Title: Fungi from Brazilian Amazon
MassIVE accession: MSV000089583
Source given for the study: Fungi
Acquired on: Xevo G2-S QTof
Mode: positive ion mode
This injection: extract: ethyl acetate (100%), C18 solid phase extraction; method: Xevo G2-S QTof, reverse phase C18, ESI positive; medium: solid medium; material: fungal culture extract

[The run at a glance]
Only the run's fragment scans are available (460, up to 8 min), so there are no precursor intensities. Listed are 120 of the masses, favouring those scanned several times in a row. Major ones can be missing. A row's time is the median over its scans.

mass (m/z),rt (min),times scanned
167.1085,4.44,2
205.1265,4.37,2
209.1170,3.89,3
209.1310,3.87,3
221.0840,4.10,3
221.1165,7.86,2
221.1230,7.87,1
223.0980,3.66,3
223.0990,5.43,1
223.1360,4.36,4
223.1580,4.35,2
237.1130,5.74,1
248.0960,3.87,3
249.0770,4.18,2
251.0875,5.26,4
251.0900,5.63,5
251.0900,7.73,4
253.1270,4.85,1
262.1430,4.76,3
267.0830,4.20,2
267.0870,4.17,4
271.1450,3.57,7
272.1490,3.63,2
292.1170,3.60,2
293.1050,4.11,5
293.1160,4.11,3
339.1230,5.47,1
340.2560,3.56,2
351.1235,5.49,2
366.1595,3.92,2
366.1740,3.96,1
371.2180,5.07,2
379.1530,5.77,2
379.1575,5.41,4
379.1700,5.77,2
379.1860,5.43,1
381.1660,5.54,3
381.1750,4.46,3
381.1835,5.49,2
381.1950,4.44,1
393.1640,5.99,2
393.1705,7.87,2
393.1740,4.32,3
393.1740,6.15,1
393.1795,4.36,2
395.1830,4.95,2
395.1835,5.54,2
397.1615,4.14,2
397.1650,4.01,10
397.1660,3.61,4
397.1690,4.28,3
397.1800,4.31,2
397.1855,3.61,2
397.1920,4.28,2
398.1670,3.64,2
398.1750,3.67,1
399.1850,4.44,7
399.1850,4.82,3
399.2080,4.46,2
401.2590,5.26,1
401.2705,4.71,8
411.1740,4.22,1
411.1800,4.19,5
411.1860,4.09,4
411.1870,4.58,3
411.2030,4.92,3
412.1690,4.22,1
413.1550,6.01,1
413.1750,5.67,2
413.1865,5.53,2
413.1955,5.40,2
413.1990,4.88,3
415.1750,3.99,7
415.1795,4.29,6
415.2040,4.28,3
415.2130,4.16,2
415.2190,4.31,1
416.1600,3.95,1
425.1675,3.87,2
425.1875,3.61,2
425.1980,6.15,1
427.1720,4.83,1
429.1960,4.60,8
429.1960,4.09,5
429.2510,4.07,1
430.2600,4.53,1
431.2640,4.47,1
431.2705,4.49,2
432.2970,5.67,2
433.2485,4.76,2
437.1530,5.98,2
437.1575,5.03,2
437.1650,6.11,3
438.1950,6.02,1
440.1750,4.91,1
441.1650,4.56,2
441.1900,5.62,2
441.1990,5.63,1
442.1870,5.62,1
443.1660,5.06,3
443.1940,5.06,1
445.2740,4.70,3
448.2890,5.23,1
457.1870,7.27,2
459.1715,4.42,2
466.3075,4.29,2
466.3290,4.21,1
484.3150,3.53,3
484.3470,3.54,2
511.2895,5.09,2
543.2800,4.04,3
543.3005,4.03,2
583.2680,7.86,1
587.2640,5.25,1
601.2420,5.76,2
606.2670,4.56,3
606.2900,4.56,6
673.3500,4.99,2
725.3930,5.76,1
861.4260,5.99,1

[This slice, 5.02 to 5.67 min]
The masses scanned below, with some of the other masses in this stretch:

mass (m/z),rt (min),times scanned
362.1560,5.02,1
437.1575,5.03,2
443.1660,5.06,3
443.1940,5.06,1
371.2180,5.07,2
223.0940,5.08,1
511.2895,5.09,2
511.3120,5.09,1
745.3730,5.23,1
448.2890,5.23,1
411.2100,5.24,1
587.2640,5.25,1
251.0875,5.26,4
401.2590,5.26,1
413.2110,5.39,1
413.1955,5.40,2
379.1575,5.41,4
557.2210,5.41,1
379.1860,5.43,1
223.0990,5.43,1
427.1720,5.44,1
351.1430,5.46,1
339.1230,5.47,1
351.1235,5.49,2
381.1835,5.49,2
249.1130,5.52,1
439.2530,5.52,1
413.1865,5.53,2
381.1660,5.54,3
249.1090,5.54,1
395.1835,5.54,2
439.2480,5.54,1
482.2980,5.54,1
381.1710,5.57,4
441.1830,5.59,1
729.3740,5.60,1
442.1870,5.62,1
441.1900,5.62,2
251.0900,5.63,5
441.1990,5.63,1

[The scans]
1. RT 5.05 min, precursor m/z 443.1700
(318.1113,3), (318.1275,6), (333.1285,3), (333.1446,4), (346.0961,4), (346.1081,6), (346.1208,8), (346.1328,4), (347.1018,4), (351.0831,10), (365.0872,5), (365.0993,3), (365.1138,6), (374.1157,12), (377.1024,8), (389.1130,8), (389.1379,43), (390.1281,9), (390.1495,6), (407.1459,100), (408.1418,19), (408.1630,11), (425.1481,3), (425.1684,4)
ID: Ion formula probably C24H27O8+.
Annotated peaks:
  407.1459: C24H23O6+
  389.1379: C24H21O5+
  377.1024: C22H17O6+
  333.1446: C22H21O3+

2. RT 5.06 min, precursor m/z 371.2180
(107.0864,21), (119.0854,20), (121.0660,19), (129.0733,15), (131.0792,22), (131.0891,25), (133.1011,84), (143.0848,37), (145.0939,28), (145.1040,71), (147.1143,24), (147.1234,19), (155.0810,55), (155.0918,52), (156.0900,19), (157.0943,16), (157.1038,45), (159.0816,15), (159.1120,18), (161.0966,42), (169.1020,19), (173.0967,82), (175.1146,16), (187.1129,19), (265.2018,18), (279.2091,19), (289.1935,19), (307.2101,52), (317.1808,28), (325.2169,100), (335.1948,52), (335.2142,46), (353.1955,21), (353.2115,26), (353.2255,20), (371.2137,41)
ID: Ion formula probably C23H31O4+. This scan alone may not settle the call.

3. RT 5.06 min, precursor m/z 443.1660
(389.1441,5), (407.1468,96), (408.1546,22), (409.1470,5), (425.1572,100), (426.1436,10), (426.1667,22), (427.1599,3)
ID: Ion C24H27O8+, likely [M+H]+ of C24H26O8; structure open.
Annotated peaks:
  425.1572: C24H25O7+
  407.1468: C24H23O6+

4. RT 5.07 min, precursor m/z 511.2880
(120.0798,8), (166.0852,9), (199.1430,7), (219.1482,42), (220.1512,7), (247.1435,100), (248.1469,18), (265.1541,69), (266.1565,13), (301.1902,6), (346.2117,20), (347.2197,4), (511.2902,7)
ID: Tentatively Bilaid A, CC(C)C(NC(=O)C(N)Cc1ccccc1)C(=O)NC(C(=O)NC(Cc1ccccc1)C(=O)O)C(C)C or a related isomer (C28H38N4O5, [M+H]+). This scan alone may not settle the call.
Annotated peaks:
  511.2902: precursor
  346.2117: C19H28N3O3+
  265.1541: C14H21N2O3+
  247.1435: C14H19N2O2+
  219.1482: C13H19N2O+
  199.1430: C10H19N2O2+
  166.0852: C9H12NO2+
  120.0798: C8H10N+

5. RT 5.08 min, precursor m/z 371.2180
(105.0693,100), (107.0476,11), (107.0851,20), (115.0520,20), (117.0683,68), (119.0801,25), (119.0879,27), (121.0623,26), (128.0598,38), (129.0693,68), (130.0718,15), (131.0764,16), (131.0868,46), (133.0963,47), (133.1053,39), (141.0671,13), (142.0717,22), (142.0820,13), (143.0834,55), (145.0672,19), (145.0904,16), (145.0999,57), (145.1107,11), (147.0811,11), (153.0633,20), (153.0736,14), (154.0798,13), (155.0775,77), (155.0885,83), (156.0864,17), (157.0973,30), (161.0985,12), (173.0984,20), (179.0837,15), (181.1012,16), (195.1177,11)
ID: Ion formula probably C23H31O4+. Much of the strong signal is not assigned to this ion.

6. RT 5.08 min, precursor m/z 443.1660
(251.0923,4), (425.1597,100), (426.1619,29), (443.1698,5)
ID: Ion C24H27O8+, likely [M+H]+ of C24H26O8; structure open.
Annotated peaks:
  443.1698: precursor
  425.1597: C24H25O7+
  251.0923: C13H15O5+

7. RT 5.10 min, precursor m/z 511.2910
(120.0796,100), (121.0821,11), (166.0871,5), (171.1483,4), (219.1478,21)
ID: Tentatively Bilaid A, CC(C)C(NC(=O)C(N)Cc1ccccc1)C(=O)NC(C(=O)NC(Cc1ccccc1)C(=O)O)C(C)C or a related isomer (C28H38N4O5, [M+H]+).
Annotated peaks:
  166.0871: C9H12NO2+
  120.0796: C8H10N+

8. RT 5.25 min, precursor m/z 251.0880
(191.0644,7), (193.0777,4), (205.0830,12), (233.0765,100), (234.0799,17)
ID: Ion formula probably C13H15O5+. This scan alone may not settle the call.

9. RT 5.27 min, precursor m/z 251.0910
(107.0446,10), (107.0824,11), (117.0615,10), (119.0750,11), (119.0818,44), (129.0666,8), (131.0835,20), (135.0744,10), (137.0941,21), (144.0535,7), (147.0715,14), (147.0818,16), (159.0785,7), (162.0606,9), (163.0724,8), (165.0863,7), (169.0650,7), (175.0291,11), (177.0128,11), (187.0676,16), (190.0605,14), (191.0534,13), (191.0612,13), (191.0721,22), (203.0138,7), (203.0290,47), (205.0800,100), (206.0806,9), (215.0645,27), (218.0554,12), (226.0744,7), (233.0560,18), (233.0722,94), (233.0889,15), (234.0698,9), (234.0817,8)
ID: Ion formula probably C13H15O5+. Much of the strong signal is not assigned to this ion.

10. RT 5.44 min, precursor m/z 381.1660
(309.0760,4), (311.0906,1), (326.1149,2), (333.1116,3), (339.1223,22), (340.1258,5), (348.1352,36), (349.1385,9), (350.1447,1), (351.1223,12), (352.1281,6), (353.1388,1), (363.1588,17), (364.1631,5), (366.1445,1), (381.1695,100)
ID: Ion C23H25O5+, likely [M+H]+ of C23H24O5; structure open.
Possible structures for C23H24O5 [M+H]+ (probability):
  Penicitrinone A, Cc1c2c(c3oc4cc(=O)c(C)c5c-4c(c3c1O)OC(C)C5C)OC(C)C2C (0.39)
  CC=C(C)c1c(C)c(O)cc2oc3c4c(c(C)c(O)c3c(=O)c12)C(C)C(C)O4 (in silico) (0.03)
  something else (0.58)
Annotated peaks:
  381.1695: precursor
  363.1588: C23H23O4+
  351.1223: C21H19O5+
  339.1223: C20H19O5+
  333.1116: C21H17O4+
  309.0760: C18H13O5+

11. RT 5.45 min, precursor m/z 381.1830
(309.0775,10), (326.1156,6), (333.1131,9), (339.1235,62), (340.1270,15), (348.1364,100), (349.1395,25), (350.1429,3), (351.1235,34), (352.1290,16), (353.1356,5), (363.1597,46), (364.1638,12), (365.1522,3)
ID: Reads as metal adduct ion.

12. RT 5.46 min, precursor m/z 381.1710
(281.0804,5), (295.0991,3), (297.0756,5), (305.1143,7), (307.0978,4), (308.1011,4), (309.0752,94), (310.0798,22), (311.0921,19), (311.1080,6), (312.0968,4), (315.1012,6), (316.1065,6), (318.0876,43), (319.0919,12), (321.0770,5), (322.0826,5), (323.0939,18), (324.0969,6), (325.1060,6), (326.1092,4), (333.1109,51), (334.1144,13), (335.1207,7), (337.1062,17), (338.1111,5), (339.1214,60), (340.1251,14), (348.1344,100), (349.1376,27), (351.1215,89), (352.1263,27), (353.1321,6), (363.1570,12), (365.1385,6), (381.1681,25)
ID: Ion C23H25O5+, likely [M+H]+ of C23H24O5; structure open.
Possible structures for C23H24O5 [M+H]+ (probability):
  Penicitrinone A, Cc1c2c(c3oc4cc(=O)c(C)c5c-4c(c3c1O)OC(C)C5C)OC(C)C2C (0.39)
  CC=C(C)c1c(C)c(O)cc2oc3c4c(c(C)c(O)c3c(=O)c12)C(C)C(C)O4 (in silico) (0.03)
  something else (0.58)
Annotated peaks:
  381.1681: precursor
  365.1385: C22H21O5+
  363.1570: C23H23O4+
  351.1215: C21H19O5+
  339.1214: C20H19O5+
  337.1062: C20H17O5+
  333.1109: C21H17O4+
  325.1060: C19H17O5+
  323.0939: C19H15O5+
  315.1012: C21H15O3+
  311.1080: C22H15O2+
  311.0921: C18H15O5+
  309.0752: C18H13O5+
  307.0978: C19H15O4+
  305.1143: C20H17O3+
  297.0756: C17H13O5+
  281.0804: C17H13O4+

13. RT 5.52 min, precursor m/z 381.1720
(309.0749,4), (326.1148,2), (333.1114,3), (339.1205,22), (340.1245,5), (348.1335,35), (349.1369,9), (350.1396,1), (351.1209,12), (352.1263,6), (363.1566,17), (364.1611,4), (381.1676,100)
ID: Ion C23H25O5+, likely [M+H]+ of C23H24O5; structure open.
Possible structures for C23H24O5 [M+H]+ (probability):
  Penicitrinone A, Cc1c2c(c3oc4cc(=O)c(C)c5c-4c(c3c1O)OC(C)C5C)OC(C)C2C (0.39)
  CC=C(C)c1c(C)c(O)cc2oc3c4c(c(C)c(O)c3c(=O)c12)C(C)C(C)O4 (in silico) (0.03)
  something else (0.58)
Annotated peaks:
  381.1676: precursor
  363.1566: C23H23O4+
  351.1209: C21H19O5+
  339.1205: C20H19O5+
  333.1114: C21H17O4+
  309.0749: C18H13O5+

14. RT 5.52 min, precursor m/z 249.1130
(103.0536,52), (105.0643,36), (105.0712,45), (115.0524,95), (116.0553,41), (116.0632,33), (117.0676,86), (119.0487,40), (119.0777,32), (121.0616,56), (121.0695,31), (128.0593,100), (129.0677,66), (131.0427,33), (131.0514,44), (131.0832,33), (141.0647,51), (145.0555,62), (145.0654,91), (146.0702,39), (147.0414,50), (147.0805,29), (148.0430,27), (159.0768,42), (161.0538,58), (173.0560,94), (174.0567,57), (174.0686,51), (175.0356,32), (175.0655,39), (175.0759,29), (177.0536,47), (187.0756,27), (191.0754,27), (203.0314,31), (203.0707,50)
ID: Ion formula probably C14H17O4+. Much of the strong signal is not assigned to this ion.

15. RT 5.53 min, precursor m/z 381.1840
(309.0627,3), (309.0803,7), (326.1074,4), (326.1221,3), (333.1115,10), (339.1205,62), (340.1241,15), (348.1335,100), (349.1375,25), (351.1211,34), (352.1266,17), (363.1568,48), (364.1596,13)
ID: Reads as metal adduct ion.

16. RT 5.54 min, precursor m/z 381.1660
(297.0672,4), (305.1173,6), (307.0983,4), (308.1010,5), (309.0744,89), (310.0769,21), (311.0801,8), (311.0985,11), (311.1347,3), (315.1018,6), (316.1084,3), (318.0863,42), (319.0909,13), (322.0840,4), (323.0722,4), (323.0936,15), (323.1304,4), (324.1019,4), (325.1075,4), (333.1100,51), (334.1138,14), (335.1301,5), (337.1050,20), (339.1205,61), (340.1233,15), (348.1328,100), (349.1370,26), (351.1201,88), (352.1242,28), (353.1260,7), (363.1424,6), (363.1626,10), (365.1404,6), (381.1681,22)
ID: Ion C23H25O5+, likely [M+H]+ of C23H24O5; structure open.
Possible structures for C23H24O5 [M+H]+ (probability):
  Penicitrinone A, Cc1c2c(c3oc4cc(=O)c(C)c5c-4c(c3c1O)OC(C)C5C)OC(C)C2C (0.39)
  CC=C(C)c1c(C)c(O)cc2oc3c4c(c(C)c(O)c3c(=O)c12)C(C)C(C)O4 (in silico) (0.03)
  something else (0.58)
Annotated peaks:
  381.1681: precursor
  365.1404: C22H21O5+
  363.1626: C23H23O4+
  351.1201: C21H19O5+
  339.1205: C20H19O5+
  337.1050: C20H17O5+
  335.1301: C21H19O4+
  333.1100: C21H17O4+
  325.1075: C19H17O5+
  323.0936: C19H15O5+
  315.1018: C21H15O3+
  309.0744: C18H13O5+
  305.1173: C20H17O3+

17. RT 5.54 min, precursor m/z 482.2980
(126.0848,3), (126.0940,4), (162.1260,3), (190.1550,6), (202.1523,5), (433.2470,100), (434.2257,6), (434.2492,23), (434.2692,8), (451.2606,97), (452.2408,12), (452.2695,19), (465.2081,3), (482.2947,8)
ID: Ion formula probably C28H40N3O4+.
Possible structures for C28H39N3O4 [M+H]+ (probability):
  Citrinadin B, CNC12CN3C(C)CCCC3CC1(O)C(C)(C)C1(C2)C(=O)Nc2c(C(=O)C3OC3(C)C)cccc21 (0.34)
  something else (0.66)
Annotated peaks:
  451.2606: C27H35N2O4+
  433.2470: C27H33N2O3+
  190.1550: C8H20N3O2+

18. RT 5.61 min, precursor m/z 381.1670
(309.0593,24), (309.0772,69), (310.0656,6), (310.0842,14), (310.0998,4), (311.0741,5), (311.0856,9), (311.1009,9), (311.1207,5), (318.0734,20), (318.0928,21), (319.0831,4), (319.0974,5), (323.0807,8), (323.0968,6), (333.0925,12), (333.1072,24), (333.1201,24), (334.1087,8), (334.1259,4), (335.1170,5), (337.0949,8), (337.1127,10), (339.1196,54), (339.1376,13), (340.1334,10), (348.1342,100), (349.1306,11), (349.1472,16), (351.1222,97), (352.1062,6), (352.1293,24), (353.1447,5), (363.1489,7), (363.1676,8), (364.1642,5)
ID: Ion C23H25O5+, likely [M+H]+ of C23H24O5; structure open.
Possible structures for C23H24O5 [M+H]+ (probability):
  Penicitrinone A, Cc1c2c(c3oc4cc(=O)c(C)c5c-4c(c3c1O)OC(C)C5C)OC(C)C2C (0.39)
  CC=C(C)c1c(C)c(O)cc2oc3c4c(c(C)c(O)c3c(=O)c12)C(C)C(C)O4 (in silico) (0.03)
  something else (0.58)
Annotated peaks:
  351.1222: C21H19O5+
  349.1472: C22H21O4+
  339.1196: C20H19O5+
  309.0772: C18H13O5+

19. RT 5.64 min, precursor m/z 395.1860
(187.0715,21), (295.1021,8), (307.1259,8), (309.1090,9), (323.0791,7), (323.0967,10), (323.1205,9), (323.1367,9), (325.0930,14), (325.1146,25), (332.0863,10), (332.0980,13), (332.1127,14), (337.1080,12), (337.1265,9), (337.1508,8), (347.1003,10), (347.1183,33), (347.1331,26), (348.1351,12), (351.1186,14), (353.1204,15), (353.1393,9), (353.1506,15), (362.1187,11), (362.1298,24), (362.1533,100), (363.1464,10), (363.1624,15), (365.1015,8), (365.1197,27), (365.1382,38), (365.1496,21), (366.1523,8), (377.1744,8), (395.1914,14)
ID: Ion formula probably C24H27O5+. Much of the strong signal is not assigned to this ion.

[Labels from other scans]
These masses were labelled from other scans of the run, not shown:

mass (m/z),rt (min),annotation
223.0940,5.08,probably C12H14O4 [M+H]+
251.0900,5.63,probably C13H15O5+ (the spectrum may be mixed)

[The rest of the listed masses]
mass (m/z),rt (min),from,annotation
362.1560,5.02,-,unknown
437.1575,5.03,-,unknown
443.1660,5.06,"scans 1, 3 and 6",probably C24H26O8 [M+H]+
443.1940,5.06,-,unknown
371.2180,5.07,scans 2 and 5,tentatively C23H31O4+
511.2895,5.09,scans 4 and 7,"tentatively Bilaid A or an isomer, C28H38N4O5 [M+H]+"
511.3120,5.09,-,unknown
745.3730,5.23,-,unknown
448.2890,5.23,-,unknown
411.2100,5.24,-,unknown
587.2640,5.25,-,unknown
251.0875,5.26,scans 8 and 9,tentatively C13H15O5+
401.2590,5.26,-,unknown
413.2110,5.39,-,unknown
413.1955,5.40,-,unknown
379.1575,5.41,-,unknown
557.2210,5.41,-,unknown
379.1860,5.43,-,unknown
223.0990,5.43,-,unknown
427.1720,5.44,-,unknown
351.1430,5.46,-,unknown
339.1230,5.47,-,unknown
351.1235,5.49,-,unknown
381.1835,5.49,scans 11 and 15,probably a metal adduct ion
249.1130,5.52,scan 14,tentatively C14H17O4+ (the spectrum may be mixed)
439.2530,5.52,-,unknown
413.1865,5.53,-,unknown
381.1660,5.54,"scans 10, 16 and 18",probably C23H24O5 [M+H]+
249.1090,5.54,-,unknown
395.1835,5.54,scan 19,tentatively C24H27O5+ (the spectrum may be mixed)
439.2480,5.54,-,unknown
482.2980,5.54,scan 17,tentatively C28H40N3O4+
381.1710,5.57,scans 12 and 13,probably C23H24O5 [M+H]+
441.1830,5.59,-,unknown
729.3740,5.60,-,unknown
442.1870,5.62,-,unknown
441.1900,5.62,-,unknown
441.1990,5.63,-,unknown